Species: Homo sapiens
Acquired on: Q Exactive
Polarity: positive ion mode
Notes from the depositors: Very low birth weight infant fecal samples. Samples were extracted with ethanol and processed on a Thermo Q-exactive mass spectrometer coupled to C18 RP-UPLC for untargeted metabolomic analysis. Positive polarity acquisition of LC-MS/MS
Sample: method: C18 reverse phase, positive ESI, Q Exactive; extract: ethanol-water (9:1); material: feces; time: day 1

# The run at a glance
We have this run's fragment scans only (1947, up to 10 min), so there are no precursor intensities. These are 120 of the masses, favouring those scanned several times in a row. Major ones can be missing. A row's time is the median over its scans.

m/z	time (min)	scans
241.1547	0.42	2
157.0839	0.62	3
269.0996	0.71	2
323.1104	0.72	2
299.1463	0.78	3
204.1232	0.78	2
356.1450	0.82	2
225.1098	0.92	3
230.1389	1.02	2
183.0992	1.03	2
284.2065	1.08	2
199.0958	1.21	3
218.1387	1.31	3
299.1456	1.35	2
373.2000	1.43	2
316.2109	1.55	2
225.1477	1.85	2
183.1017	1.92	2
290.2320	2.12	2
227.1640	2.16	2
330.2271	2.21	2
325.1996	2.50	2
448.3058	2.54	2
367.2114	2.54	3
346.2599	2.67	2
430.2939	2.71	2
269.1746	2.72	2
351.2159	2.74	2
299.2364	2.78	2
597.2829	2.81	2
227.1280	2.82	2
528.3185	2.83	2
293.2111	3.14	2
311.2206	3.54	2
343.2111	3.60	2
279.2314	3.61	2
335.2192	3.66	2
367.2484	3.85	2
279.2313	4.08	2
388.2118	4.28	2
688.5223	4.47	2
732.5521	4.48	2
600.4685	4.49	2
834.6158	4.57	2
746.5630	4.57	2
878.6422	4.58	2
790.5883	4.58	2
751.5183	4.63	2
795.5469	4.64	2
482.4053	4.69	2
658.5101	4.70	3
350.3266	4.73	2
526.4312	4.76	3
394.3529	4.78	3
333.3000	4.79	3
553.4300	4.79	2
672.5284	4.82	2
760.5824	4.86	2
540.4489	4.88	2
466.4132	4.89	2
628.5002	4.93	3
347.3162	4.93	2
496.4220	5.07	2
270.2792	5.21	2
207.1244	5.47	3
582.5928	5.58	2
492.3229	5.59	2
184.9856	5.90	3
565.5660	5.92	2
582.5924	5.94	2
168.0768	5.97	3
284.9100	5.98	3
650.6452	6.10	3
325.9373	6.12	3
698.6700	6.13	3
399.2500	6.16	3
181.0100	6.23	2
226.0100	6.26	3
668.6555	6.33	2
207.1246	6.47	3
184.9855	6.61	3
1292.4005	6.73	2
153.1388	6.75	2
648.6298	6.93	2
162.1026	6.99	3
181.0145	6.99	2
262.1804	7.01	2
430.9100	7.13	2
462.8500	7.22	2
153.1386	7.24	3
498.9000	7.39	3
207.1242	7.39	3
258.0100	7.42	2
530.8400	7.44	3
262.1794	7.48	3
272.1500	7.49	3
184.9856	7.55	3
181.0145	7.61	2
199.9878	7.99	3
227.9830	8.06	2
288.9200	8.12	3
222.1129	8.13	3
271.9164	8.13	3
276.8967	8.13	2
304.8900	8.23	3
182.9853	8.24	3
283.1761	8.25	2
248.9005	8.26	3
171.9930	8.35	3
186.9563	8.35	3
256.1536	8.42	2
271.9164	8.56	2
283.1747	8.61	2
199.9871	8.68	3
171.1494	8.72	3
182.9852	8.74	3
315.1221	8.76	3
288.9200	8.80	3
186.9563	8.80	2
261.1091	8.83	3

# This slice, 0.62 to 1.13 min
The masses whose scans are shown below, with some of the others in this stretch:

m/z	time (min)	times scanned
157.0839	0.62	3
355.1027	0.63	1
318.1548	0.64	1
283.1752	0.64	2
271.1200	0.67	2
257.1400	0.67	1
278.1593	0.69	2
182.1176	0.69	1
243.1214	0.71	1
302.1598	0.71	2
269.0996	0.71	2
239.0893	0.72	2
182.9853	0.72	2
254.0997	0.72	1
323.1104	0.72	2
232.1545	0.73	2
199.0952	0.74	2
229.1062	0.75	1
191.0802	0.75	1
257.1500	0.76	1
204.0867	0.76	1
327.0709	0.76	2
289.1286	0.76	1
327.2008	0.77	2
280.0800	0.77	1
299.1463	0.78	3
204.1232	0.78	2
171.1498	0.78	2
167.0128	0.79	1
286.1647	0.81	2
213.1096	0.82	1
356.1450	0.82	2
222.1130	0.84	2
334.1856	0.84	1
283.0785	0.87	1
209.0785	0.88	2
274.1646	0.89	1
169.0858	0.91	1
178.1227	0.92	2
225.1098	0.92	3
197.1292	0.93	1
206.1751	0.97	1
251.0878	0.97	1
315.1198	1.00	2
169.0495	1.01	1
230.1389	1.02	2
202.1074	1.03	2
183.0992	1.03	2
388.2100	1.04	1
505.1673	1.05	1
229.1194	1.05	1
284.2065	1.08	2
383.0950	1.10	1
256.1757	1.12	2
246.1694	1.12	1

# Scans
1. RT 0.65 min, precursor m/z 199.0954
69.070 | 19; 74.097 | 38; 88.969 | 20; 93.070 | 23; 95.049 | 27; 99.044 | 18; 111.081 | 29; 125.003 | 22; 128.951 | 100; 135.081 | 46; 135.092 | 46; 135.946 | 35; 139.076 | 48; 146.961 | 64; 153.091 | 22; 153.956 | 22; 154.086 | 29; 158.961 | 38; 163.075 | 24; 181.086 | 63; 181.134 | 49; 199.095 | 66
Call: Precursor loses H2O to 181.086, 2 H2O to 163.075, C2H4O2 to 139.076, CH2O2 + H2O to 135.081. Fragments with one fitting formula: 154.086 C8H12NO2+, 135.092 C8H11N2+, 135.081 C9H11O+, 111.081 C7H11O+, 99.044 C5H7O2+, 95.049 C6H7O+, 93.070 C7H9+, 69.070 C5H9+.

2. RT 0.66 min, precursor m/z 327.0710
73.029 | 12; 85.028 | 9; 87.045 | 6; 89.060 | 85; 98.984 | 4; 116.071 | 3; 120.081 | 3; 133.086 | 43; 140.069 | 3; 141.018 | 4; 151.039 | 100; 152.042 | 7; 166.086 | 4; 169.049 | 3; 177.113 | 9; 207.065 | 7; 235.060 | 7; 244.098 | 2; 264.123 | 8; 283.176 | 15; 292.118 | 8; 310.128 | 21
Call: Precursor loses C6H8O6 to 151.039. Fragments with one fitting formula: 89.060 C4H9O2+, 87.045 C4H7O2+, 85.028 C4H5O2+, 73.029 C3H5O2+. Possible markers: 89.060 (polyethylene glycol unit).

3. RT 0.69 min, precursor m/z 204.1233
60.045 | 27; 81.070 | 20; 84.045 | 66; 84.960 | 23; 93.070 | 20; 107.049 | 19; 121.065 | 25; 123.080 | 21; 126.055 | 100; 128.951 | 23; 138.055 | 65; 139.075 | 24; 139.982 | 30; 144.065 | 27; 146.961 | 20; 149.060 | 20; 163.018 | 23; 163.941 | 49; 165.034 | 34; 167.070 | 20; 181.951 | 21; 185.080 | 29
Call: Composition C9H18NO4+; not identified further. A better scan would help confirm this.
Assigned peaks: 60.045: C2H6NO+; 81.070: C6H9+; 84.045: C4H6NO+; 93.070: C7H9+; 107.049: C7H7O+; 121.065: C8H9O+; 123.080: C8H11O+; 126.055: C6H8NO2+; 138.055: C7H8NO2+; 139.075: C8H11O2+; 144.065: C6H10NO3+ (loss of C3H8O)

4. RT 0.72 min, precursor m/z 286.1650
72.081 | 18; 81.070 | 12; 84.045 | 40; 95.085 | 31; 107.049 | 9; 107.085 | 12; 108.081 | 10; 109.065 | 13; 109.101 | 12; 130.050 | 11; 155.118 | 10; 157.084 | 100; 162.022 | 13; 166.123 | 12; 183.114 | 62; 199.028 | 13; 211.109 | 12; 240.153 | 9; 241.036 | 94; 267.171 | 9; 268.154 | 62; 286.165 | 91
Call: Ion formula probably C14H24NO5+. A better scan would help confirm this.

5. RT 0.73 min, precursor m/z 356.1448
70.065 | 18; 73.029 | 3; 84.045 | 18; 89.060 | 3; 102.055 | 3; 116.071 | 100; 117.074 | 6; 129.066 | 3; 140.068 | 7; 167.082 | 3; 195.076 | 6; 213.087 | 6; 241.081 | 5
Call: Likely formula C15H21N3O7 ([M+H]+, ion C15H22N3O7+).
Assigned peaks: 70.065: C4H8N+; 84.045: C4H6NO+; 116.071: C5H10NO2+; 195.076: C9H11N2O3+; 213.087: C9H13N2O4+; 241.081: C10H13N2O5+
Possible structures (probability): Glu-Glu-Pro, NC(CCC(=O)O)C(=O)NC(CCC(=O)O)C(=O)N1CCCC1C(=O)O as [M+H-H2O]+: 18%; O=C(O)CCC(NC(=O)C1CCC(=O)N1)C(=O)N1CCCC1C(=O)O as [M+H]+ (in silico): 13%; not listed: 69%

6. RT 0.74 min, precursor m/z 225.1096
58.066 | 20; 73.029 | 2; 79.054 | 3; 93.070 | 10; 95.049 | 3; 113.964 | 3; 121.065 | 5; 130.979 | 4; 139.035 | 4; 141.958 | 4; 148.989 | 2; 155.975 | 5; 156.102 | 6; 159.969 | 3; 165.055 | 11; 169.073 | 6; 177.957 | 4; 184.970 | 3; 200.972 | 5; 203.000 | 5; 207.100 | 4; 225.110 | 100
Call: Likely formula C10H18O4 ([M+Na]+, ion C10H18NaO4+).

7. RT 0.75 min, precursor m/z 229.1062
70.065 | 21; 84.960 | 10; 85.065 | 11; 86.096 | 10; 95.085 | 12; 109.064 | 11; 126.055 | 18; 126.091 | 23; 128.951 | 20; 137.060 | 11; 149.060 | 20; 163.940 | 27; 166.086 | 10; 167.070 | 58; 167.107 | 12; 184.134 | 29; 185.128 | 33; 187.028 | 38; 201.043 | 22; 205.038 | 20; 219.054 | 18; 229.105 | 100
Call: Fragments with one fitting formula: 137.060 C8H9O2+, 95.085 C7H11+, 86.096 C5H12N+, 85.065 C5H9O+, 70.065 C4H8N+. Possible markers: 86.096 (leucine or isoleucine immonium), 70.065 (proline immonium).

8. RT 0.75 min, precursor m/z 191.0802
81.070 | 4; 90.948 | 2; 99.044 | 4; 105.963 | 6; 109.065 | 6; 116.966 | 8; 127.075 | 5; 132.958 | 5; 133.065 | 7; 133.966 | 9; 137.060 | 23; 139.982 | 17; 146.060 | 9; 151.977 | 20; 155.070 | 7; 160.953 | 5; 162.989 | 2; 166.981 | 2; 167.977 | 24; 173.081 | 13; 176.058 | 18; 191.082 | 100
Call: Fragments with one fitting formula: 109.065 C7H9O+, 99.044 C5H7O2+, 81.070 C6H9+.

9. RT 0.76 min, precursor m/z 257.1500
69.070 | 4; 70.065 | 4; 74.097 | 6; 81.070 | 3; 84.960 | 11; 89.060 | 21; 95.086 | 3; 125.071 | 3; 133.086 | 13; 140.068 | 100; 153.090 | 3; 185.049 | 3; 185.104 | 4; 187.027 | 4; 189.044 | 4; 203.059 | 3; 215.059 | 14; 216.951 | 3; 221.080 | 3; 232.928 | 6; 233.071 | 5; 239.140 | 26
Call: Ion formula probably C15H22NaO2+. This ion alone may not settle the call. Some main peaks are unassigned, so the spectrum may be mixed.

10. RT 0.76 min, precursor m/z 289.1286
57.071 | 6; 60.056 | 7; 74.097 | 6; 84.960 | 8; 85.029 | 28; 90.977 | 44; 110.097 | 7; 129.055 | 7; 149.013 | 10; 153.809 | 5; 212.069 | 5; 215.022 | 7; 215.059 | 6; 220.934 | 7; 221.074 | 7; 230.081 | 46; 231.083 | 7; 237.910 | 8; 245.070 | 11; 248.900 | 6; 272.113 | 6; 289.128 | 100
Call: Ion formula probably C14H17N4O3+. A better scan would help confirm this.

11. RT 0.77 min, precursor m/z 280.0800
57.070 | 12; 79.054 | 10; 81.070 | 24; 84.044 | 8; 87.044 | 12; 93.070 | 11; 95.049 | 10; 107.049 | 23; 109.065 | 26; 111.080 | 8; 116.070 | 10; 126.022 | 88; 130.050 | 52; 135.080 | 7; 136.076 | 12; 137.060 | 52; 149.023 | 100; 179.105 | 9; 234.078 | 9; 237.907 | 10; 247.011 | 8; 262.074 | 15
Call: Fragments with one fitting formula: 130.050 C5H8NO3+, 116.070 C5H10NO2+, 109.065 C7H9O+, 93.070 C7H9+, 87.044 C4H7O2+, 84.044 C4H6NO+, 81.070 C6H9+, 79.054 C6H7+, 57.070 C4H9+.

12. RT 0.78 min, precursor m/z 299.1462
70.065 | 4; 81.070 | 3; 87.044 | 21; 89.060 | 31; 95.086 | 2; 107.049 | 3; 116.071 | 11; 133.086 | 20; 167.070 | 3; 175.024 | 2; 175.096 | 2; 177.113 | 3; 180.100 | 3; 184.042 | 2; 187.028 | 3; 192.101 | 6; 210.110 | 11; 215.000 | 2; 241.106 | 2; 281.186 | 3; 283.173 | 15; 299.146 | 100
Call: Fragments with one fitting formula: 116.071 C5H10NO2+, 107.049 C7H7O+, 95.086 C7H11+, 89.060 C4H9O2+, 87.044 C4H7O2+, 81.070 C6H9+, 70.065 C4H8N+. Possible markers: 89.060 (polyethylene glycol unit).

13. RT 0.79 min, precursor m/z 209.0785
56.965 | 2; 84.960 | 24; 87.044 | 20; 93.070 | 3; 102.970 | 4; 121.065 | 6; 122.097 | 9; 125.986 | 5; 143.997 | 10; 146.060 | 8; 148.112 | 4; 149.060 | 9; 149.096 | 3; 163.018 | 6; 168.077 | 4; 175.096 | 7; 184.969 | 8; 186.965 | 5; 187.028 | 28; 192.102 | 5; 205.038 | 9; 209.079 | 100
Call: Composition C9H14NaO4+; not identified further. This ion alone may not settle the call.

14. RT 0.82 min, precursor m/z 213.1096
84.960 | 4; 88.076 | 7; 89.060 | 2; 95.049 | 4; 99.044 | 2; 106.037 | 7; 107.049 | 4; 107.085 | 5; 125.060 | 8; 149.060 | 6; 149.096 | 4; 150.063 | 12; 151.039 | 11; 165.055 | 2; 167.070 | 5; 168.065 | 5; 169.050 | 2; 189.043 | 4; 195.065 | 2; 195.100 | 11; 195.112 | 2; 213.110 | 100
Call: Ion formula probably C9H18NaO4+. This spectrum alone may not be enough to confirm it.

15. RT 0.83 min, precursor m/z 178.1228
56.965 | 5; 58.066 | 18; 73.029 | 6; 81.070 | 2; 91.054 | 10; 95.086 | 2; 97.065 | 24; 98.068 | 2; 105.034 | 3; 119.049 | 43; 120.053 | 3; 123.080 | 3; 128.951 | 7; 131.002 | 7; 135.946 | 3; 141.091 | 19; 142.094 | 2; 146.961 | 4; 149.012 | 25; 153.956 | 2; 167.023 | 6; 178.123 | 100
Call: [M]+ of C11H16NO; a weak lead is trimethyl(phenacyl)azanium, C[N+](C)(C)CC(=O)c1ccccc1 or something close to it.
Assigned peaks: 58.066: C3H8N+; 81.070: C6H9+ (loss of C5H7NO); 91.054: C7H7+ (loss of C4H9NO); 95.086: C7H11+ (loss of C4H5NO); 97.065: C6H9O+ (loss of C5H7N); 105.034: C7H5O+ (loss of C4H11N); 119.049: C8H7O+ (loss of C3H9N); 123.080: C8H11O+ (loss of C3H5N); 178.123: C11H16NO+ precursor
Possible structures for C11H16NO [M]+ (probability): trimethyl(phenacyl)azanium, C[N+](C)(C)CC(=O)c1ccccc1: 48%; not listed: 52%

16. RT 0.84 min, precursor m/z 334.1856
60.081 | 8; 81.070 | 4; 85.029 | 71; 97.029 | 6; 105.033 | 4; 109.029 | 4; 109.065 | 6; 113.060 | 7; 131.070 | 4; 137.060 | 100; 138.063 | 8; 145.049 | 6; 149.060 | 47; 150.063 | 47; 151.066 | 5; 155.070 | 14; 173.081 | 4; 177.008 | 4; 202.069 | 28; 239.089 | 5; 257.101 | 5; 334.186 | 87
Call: Composition C15H28NO7+; not identified further.
Assigned peaks: 60.081: C3H10N+; 81.070: C6H9+; 85.029: C4H5O2+; 97.029: C5H5O2+; 105.033: C7H5O+; 109.065: C7H9O+; 113.060: C6H9O2+; 131.070: C6H11O3+; 137.060: C8H9O2+; 145.049: C6H9O4+; 149.060: C9H9O2+; 155.070: C8H11O3+; 173.081: C8H13O4+; 257.101: C12H17O6+; 334.186: C15H28NO7+ precursor

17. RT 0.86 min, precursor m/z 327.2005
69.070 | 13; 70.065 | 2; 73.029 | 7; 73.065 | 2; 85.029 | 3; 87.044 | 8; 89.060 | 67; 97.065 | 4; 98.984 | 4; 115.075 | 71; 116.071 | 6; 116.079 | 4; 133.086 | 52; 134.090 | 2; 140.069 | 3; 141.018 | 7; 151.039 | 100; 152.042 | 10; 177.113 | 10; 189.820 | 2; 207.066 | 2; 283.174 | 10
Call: Tentatively heptaethylene glycol, OCCOCCOCCOCCOCCOCCOCCO (C14H30O8, [M+H]+).
Assigned peaks: 69.070: C5H9+; 73.029: C3H5O2+; 87.044: C4H7O2+; 89.060: C4H9O2+; 115.075: C6H11O2+; 133.086: C6H13O3+; 141.018: C6H5O4+; 151.039: C8H7O3+; 177.113: C8H17O4+; 283.174: C12H27O7+ (loss of C2H4O)
Possible structures for C14H30O8 [M+H]+ (probability): heptaethylene glycol, OCCOCCOCCOCCOCCOCCOCCO: 52%; not listed: 48%

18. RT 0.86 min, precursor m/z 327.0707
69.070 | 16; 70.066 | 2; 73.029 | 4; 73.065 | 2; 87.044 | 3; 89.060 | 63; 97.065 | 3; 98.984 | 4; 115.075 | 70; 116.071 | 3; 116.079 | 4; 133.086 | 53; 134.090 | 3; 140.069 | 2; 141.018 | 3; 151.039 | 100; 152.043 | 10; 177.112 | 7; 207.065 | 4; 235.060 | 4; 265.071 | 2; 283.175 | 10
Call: Precursor loses C6H8O6 to 151.039. Fragments with one fitting formula: 133.086 C6H13O3+, 115.075 C6H11O2+, 89.060 C4H9O2+, 69.070 C5H9+. Possible markers: 133.086 (polyethylene glycol unit), 89.060 (polyethylene glycol unit).

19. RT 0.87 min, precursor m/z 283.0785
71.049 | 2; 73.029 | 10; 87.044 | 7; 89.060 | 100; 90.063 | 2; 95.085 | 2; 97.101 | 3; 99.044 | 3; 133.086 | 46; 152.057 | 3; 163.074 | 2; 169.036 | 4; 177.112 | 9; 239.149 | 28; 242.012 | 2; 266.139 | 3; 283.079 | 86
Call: Ranked ion formulas (unconfirmed): C11H16NaO7+, score 0.19. Fragments with one fitting formula: 89.060 C4H9O2+, 87.044 C4H7O2+, 73.029 C3H5O2+. Possible markers: 89.060 (polyethylene glycol unit).

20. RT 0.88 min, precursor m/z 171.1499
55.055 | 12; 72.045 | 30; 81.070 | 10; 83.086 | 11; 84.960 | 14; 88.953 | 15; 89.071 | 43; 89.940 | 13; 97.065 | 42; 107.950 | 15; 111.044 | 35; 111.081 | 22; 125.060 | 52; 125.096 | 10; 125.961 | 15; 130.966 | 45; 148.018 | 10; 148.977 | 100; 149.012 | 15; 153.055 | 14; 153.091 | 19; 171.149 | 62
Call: Ion formula probably C9H19N2O+. Some main peaks are unassigned, so the spectrum may be mixed.

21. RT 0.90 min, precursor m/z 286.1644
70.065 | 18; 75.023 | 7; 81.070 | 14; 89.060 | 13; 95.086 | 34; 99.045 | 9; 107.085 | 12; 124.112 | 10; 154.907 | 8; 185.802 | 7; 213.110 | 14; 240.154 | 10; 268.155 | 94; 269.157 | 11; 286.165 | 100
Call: Ion formula probably C14H24NO5+. A better scan would help confirm this.
Assigned peaks: 70.065: C4H8N+; 81.070: C6H9+; 89.060: C4H9O2+; 95.086: C7H11+; 99.045: C5H7O2+; 107.085: C8H11+; 124.112: C8H14N+; 268.155: C14H22NO4+ (loss of H2O); 286.165: C14H24NO5+ precursor

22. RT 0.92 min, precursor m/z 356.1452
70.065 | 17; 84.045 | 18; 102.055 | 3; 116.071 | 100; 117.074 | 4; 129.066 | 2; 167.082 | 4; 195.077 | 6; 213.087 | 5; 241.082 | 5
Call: Likely formula C15H21N3O7 ([M+H]+, ion C15H22N3O7+).
Assigned peaks: 70.065: C4H8N+; 84.045: C4H6NO+; 116.071: C5H10NO2+; 195.077: C9H11N2O3+; 213.087: C9H13N2O4+; 241.082: C10H13N2O5+
Possible structures (probability): Glu-Glu-Pro, NC(CCC(=O)O)C(=O)NC(CCC(=O)O)C(=O)N1CCCC1C(=O)O as [M+H-H2O]+: 18%; O=C(O)CCC(NC(=O)C1CCC(=O)N1)C(=O)N1CCCC1C(=O)O as [M+H]+ (in silico): 13%; not listed: 69%

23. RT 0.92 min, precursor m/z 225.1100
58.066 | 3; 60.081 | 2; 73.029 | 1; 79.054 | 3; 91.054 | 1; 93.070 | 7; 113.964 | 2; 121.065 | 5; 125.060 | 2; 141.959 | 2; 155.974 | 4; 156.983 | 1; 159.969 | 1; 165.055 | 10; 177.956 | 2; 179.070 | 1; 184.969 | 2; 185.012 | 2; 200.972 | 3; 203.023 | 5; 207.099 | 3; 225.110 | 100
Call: Likely formula C10H18O4 ([M+Na]+, ion C10H18NaO4+).

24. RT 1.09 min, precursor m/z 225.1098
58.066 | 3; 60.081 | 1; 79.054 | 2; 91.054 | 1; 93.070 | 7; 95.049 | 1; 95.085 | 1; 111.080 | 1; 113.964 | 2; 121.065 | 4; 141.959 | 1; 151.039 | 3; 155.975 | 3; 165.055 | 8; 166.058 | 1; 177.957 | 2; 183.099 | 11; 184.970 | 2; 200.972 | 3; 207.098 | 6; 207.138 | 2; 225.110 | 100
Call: Likely formula C10H18O4 ([M+Na]+, ion C10H18NaO4+). A better scan would help confirm this.
Assigned peaks: 79.054: C6H7+; 91.054: C7H7+; 93.070: C7H9+; 95.049: C6H7O+; 95.085: C7H11+; 111.080: C7H11O+; 121.065: C8H9O+; 183.099: C8H16NaO3+ (loss of C2H2O); 207.098: C10H16NaO3+ (loss of H2O); 225.110: C10H18NaO4+ precursor

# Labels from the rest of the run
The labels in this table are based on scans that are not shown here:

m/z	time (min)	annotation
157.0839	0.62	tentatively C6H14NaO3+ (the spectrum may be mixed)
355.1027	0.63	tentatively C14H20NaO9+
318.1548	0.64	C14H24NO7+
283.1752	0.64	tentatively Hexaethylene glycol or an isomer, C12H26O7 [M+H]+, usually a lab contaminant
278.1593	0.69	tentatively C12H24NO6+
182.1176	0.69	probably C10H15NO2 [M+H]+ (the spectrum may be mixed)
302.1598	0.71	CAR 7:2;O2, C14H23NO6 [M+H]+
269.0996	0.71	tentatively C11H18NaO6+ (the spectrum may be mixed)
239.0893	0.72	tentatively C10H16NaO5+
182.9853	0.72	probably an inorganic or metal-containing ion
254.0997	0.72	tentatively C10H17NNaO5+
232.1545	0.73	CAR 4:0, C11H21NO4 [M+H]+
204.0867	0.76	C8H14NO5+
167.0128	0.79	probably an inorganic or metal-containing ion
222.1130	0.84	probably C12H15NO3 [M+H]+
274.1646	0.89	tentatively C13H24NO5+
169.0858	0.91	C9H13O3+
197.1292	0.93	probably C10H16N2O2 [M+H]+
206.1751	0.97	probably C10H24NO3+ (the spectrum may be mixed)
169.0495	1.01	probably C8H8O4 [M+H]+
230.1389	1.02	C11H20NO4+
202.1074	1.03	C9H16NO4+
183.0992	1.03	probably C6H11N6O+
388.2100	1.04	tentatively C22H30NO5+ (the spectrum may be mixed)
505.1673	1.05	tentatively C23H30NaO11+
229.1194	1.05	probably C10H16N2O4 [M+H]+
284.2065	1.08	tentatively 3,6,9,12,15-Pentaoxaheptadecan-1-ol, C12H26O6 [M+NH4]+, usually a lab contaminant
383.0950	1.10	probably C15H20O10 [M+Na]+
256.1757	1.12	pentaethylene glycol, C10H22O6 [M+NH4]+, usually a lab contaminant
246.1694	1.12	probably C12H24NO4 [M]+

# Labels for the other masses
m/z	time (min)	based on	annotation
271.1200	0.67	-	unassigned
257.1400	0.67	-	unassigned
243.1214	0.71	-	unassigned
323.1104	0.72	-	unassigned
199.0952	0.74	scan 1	unassigned
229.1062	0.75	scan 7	unassigned
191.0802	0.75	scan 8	unassigned
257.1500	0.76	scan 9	tentatively C15H22NaO2+ (the spectrum may be mixed)
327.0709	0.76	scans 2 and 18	unassigned
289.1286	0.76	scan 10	tentatively C14H17N4O3+
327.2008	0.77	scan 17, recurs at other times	tentatively heptaethylene glycol, C14H30O8 [M+H]+, usually a lab contaminant (perhaps background, or a peak's tail)
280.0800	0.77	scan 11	unassigned
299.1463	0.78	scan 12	unassigned
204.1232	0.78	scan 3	probably C9H18NO4+
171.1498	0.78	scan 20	tentatively C9H19N2O+ (the spectrum may be mixed)
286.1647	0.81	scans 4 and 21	tentatively C14H24NO5+
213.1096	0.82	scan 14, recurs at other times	tentatively C9H18NaO4+ (perhaps background, or a peak's tail)
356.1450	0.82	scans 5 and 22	probably C15H21N3O7 [M+H]+
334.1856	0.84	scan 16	C15H28NO7+
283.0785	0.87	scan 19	unassigned
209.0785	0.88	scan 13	probably C9H14NaO4+
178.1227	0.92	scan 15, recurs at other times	tentatively trimethyl(phenacyl)azanium or an isomer, C11H16NO [M]+ (perhaps background, or a peak's tail)
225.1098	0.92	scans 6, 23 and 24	probably C10H18O4 [M+Na]+
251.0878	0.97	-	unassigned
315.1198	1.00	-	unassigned